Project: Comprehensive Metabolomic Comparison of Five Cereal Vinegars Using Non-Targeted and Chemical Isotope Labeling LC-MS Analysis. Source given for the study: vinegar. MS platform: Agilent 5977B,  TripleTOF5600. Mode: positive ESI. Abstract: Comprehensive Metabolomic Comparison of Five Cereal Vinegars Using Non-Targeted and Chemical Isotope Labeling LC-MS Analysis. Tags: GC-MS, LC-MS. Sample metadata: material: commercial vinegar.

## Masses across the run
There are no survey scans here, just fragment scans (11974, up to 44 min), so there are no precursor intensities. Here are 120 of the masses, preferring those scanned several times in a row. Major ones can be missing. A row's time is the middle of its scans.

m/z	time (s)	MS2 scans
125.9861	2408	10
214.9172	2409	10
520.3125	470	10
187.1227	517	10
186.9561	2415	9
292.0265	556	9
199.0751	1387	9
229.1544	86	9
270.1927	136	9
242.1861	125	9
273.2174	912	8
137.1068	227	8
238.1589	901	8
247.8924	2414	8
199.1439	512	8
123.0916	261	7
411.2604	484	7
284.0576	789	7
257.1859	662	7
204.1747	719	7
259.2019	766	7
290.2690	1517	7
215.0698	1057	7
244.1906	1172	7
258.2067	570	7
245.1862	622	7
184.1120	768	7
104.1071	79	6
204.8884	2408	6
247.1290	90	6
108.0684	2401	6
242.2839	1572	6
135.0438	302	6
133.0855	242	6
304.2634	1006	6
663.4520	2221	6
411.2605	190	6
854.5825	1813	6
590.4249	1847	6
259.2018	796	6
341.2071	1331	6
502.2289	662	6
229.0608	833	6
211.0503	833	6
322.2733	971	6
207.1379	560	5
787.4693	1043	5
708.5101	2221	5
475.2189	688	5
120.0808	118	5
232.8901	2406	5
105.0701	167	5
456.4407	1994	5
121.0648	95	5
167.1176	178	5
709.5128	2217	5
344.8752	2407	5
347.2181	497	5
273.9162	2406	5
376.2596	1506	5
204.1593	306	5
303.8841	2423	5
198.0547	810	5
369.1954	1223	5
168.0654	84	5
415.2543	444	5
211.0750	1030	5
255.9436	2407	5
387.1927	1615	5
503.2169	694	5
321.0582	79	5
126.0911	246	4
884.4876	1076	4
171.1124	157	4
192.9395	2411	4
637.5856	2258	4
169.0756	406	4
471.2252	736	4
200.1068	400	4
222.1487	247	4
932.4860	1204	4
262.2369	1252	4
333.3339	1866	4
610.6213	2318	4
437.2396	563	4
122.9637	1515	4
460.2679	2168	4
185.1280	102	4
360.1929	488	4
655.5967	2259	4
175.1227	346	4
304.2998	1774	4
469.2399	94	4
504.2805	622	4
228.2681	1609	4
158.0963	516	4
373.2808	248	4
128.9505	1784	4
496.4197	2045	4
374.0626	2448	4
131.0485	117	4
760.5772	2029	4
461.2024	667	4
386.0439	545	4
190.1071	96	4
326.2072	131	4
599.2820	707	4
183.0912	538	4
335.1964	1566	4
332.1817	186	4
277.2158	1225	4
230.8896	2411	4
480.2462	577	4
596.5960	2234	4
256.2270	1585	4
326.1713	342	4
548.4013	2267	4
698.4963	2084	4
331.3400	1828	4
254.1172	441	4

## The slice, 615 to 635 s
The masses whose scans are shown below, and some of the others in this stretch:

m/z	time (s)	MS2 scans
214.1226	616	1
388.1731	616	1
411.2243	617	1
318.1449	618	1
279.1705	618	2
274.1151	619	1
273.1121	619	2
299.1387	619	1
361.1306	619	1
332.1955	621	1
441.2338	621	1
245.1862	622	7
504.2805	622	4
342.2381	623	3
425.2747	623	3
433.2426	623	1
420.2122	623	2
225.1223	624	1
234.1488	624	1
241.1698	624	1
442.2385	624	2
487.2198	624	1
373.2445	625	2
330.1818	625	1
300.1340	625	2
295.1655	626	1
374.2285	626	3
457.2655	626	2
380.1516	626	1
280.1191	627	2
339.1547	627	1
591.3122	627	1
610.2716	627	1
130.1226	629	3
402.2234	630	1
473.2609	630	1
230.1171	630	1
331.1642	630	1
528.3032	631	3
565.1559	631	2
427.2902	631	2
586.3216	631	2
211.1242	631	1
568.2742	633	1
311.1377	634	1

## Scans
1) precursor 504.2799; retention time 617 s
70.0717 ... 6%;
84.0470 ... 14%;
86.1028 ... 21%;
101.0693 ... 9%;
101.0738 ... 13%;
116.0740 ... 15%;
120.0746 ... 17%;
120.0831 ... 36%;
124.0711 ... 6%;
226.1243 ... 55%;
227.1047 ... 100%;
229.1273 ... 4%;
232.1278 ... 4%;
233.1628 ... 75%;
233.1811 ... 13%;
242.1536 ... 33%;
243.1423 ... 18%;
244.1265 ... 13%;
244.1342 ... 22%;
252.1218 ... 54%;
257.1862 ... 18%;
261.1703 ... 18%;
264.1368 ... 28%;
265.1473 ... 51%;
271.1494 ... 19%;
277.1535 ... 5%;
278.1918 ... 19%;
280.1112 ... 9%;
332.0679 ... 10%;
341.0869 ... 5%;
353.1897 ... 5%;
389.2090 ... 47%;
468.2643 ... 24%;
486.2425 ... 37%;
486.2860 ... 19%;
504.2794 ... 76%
Tentative composition C25H38N5O6+. This scan alone may not settle the call. Estimated probability 0.78.

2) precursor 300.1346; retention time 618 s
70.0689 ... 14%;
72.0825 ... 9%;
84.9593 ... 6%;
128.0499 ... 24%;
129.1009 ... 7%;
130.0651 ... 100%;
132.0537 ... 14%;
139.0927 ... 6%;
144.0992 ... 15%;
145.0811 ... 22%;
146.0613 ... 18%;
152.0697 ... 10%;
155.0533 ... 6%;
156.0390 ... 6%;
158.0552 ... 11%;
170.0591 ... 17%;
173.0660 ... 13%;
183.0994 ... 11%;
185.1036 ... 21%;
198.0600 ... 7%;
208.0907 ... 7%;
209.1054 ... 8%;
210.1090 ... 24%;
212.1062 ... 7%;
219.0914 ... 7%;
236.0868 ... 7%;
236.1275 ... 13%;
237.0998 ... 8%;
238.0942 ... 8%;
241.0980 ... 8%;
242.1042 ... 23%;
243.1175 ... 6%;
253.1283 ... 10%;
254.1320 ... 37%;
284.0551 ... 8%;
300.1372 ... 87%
Low-mass fragments fit 130.0651 C9H8N+, 128.0499 C9H6N+. Commonly read as 130.0651 (indole methylene), though other structures fit.

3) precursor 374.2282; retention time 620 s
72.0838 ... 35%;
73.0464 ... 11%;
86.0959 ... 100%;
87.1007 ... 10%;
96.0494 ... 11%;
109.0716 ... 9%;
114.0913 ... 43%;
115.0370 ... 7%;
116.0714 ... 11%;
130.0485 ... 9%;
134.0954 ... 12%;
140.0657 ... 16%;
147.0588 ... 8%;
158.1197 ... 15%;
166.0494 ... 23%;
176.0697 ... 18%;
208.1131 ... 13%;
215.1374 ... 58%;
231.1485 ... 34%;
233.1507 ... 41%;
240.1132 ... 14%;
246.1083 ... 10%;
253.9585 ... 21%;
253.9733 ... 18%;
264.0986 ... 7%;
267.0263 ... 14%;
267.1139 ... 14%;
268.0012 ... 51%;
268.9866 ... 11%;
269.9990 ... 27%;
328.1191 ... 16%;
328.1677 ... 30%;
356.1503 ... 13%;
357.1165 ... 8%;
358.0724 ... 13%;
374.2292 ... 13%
Tentative composition C17H32N3O6+.

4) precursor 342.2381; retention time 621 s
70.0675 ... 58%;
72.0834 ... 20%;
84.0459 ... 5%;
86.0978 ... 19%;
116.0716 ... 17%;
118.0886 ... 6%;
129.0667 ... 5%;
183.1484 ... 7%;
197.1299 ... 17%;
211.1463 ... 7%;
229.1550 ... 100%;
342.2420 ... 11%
C17H32N3O4+; most likely C17H31N3O4 as [M+H]+. No structure assigned. This scan alone may not settle the call. Estimated probability 0.75.
Ranked candidates for C17H31N3O4 [M+H]+:
diprotin A, CCC(C)C(N)C(=O)N1CCCC1C(=O)NC(C(=O)O)C(C)CC: 0.17
not listed: 0.83

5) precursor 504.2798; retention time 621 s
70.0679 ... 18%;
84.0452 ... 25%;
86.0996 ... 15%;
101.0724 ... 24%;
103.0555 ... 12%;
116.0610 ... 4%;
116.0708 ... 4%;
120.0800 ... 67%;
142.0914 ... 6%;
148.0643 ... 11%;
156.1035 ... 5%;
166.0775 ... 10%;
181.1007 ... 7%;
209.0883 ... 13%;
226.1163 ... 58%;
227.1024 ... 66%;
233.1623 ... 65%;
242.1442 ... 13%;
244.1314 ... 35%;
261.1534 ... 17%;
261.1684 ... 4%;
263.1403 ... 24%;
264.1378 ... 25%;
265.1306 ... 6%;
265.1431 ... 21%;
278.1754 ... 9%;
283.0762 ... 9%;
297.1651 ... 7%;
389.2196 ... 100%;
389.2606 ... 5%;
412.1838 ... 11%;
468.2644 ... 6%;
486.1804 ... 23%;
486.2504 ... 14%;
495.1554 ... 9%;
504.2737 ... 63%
Low-mass fragments fit 103.0555 C8H7+, 84.0452 C4H6NO+. Commonly read as 84.0452 (glutamate or glutamine fragment), though other structures fit.

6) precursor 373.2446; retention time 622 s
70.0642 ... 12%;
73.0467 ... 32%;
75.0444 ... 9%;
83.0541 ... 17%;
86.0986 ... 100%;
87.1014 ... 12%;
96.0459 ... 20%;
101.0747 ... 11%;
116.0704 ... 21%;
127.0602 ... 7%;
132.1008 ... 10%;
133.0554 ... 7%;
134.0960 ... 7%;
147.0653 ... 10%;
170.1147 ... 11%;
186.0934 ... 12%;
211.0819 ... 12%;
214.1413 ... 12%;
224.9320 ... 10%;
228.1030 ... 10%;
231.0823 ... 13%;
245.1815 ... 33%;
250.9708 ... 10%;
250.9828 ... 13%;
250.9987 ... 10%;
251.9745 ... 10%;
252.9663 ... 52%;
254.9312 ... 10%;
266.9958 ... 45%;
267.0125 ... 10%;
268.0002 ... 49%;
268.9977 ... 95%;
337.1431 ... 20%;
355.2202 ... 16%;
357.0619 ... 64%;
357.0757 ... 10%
Tentative composition C17H33N4O5+. This ion alone may not settle the call. Much of the strong signal is not assigned to this ion.

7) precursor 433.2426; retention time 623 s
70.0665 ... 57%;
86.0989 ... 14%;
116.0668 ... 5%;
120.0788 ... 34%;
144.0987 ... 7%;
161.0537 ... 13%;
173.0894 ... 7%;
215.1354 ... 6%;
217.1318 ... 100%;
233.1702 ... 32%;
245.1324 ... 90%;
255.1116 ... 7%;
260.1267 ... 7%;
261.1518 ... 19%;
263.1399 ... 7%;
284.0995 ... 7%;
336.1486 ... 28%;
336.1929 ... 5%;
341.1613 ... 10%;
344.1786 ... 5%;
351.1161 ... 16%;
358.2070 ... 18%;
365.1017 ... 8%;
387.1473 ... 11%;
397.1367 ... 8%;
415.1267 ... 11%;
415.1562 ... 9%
Tentative composition C22H33N4O5+. Estimated probability 0.57.

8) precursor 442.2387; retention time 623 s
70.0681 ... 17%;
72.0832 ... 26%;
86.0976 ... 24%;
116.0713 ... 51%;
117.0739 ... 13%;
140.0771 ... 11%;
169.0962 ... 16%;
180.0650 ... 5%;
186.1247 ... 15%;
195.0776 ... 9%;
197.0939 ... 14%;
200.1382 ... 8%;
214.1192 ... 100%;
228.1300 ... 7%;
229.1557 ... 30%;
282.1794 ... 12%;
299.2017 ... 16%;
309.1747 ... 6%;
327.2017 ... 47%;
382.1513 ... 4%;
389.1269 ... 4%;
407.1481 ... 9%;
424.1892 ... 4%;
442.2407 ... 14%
Tentative composition C20H33N4O7+. What was isolated is the M+1 isotope of that ion. Estimated probability 0.74.

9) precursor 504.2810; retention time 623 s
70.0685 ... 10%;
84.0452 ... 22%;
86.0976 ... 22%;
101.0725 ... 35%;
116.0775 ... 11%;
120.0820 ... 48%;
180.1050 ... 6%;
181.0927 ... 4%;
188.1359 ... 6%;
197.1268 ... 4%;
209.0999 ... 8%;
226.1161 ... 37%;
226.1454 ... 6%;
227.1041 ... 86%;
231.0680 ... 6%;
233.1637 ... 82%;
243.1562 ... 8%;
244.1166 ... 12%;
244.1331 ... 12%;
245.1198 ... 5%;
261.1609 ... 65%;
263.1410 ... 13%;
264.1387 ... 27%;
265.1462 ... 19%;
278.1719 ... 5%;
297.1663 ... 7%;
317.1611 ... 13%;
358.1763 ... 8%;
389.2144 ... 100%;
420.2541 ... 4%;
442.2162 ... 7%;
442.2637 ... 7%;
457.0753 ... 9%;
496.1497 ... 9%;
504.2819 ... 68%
Tentative composition C25H38N5O6+. Estimated probability 0.80.

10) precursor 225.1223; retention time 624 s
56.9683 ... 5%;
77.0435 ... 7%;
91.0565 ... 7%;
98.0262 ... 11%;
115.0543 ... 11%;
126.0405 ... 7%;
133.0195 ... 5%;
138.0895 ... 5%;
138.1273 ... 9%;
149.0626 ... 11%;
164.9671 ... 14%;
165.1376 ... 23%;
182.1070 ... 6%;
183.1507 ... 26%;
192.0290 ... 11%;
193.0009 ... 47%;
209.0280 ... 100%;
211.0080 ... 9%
Low-mass fragments fit 138.1273 C9H16N+.

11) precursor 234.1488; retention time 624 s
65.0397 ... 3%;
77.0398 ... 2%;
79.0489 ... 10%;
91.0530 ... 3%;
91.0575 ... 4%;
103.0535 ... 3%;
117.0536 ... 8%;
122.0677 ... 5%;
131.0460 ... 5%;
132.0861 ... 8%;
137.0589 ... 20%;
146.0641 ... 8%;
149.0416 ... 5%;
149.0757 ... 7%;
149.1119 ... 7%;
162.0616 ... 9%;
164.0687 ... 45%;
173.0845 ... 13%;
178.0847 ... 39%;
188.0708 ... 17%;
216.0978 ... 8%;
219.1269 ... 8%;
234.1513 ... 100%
Low-mass fragments fit 77.0398 C6H5+, 65.0397 C5H5+.

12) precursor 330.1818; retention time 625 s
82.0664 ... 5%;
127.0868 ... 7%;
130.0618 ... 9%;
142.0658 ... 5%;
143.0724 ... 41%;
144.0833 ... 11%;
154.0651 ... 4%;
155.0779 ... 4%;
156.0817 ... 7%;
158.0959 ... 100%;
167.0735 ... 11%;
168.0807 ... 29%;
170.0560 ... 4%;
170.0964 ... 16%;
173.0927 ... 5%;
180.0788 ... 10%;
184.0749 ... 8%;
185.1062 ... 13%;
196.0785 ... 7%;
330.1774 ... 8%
C18H24N3O3+; most likely C18H23N3O3 as [M+H]+. No structure assigned. Estimated probability 0.95.
Ranked candidates for C18H23N3O3 [M+H]+:
CC1NC(C(=O)NC(C(=O)O)C(C)C)Cc2c1[nH]c1ccccc21 (in silico): 0.22
not listed: 0.78

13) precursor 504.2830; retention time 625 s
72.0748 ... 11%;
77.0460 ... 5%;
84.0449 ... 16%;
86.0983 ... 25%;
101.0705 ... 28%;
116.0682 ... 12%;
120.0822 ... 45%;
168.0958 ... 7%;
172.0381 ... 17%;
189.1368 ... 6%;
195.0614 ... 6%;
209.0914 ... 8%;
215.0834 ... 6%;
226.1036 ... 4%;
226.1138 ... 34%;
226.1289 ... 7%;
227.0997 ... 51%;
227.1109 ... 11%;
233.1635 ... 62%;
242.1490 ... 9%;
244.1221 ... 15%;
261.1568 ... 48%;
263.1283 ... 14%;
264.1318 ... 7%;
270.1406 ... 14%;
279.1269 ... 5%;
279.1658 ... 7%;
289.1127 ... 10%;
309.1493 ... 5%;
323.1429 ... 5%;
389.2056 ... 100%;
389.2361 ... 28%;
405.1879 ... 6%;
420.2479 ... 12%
Tentative composition C25H38N5O6+. Estimated probability 0.66.

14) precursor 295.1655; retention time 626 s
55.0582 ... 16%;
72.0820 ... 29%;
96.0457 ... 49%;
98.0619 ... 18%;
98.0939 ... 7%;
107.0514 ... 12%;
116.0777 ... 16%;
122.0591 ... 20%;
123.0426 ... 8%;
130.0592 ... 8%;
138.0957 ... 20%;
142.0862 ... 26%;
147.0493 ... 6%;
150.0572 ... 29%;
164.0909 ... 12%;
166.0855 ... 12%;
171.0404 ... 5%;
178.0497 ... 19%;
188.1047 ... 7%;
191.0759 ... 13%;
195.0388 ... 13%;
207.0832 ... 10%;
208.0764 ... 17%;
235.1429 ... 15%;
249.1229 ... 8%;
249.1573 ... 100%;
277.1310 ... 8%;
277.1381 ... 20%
Low-mass fragments fit 96.0457 C5H6NO+, 72.0820 C4H10N+.

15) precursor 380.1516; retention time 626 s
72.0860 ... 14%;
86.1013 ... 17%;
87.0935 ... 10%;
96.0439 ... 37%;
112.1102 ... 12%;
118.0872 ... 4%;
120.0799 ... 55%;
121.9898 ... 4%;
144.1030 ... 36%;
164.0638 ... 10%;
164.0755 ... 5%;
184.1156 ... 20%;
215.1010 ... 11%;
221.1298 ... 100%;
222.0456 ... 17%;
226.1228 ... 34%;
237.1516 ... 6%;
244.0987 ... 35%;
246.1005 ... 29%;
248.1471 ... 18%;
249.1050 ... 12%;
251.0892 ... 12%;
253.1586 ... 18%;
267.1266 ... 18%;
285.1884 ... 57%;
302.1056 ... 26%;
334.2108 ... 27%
Mass differences fit C6H6 to 302.1056. Low-mass fragments fit 144.1030 C7H14NO2+.

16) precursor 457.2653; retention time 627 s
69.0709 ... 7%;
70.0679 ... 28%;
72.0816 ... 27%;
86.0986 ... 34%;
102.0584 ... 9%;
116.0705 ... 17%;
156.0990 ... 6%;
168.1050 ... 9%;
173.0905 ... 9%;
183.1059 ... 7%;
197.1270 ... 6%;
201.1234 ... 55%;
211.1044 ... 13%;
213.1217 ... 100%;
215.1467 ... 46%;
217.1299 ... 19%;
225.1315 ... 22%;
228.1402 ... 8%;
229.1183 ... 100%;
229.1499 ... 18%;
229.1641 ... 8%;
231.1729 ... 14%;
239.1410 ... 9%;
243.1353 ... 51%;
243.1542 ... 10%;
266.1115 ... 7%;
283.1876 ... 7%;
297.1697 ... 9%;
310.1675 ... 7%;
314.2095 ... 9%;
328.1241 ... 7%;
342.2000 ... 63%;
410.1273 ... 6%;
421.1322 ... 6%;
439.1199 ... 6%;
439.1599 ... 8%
C21H37N4O7+; most likely C21H36N4O7 as [M+H]+. No structure assigned. Estimated probability 0.92.

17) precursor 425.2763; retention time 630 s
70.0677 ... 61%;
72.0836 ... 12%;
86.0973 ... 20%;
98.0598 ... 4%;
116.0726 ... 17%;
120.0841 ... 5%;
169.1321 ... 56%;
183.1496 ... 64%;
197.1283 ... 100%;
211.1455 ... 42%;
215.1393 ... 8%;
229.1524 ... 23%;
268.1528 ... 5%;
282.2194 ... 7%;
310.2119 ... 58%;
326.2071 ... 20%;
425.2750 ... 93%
C21H37N4O5+; most likely C21H36N4O5 as [M+H]+. No structure assigned. Estimated probability 0.97.
Ranked candidates for C21H36N4O5 [M+H]+:
CC(C)CC(N)C(=O)N1CCCC1C(=O)NC(C(=O)N1CCCC1C(=O)O)C(C)C (in silico): 0.11
CCC(C)C(N)C(=O)N1CCCC1C(=O)NC(C(=O)N1CCCC1C(=O)O)C(C)C (in silico): 0.03
not listed: 0.86

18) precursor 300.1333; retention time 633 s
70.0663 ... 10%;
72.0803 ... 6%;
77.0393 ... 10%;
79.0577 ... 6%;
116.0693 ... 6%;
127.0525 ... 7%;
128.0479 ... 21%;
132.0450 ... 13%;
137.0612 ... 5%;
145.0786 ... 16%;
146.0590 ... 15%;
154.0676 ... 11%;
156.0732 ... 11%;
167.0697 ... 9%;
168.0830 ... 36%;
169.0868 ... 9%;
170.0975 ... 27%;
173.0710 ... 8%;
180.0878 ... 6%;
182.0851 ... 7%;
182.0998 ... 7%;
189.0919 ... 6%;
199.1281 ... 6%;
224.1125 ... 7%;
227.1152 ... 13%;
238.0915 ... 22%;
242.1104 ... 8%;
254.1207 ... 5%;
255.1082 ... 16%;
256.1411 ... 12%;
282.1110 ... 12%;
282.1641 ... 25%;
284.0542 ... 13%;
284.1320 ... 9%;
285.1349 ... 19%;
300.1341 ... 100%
Tentative composition C16H18N3O3+. This ion alone may not settle the call.

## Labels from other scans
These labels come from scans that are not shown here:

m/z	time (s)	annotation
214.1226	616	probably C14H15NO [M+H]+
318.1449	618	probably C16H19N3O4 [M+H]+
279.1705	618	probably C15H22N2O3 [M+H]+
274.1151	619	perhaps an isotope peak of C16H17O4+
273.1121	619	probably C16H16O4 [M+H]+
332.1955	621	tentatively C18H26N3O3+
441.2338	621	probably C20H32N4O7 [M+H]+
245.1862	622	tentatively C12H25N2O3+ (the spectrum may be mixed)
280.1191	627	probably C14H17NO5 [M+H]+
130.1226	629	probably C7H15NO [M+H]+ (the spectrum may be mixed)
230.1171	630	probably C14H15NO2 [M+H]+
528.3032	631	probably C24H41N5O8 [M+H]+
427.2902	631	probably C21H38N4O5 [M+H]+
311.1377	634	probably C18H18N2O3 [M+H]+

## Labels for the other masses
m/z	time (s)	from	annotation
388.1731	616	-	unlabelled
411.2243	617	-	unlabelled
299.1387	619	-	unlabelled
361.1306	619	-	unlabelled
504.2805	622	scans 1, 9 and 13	tentatively C25H38N5O6+
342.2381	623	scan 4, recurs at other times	probably C17H31N3O4 [M+H]+ (perhaps background, or a peak's tail)
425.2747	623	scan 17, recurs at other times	probably C21H36N4O5 [M+H]+ (perhaps background, or a peak's tail)
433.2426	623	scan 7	tentatively C22H33N4O5+
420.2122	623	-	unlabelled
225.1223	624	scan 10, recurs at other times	unlabelled (perhaps background, or a peak's tail)
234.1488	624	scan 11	unlabelled
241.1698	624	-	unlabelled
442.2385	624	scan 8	perhaps an isotope peak of C20H33N4O7+
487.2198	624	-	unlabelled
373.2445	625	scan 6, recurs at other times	tentatively C17H33N4O5+ (the spectrum may be mixed) (perhaps background, or a peak's tail)
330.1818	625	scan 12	probably C18H23N3O3 [M+H]+
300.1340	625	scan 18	tentatively C16H18N3O3+
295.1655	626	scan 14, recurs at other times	unlabelled (perhaps background, or a peak's tail)
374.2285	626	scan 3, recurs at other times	tentatively C17H32N3O6+ (perhaps background, or a peak's tail)
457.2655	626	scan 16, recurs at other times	probably C21H36N4O7 [M+H]+ (perhaps background, or a peak's tail)
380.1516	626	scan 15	unlabelled
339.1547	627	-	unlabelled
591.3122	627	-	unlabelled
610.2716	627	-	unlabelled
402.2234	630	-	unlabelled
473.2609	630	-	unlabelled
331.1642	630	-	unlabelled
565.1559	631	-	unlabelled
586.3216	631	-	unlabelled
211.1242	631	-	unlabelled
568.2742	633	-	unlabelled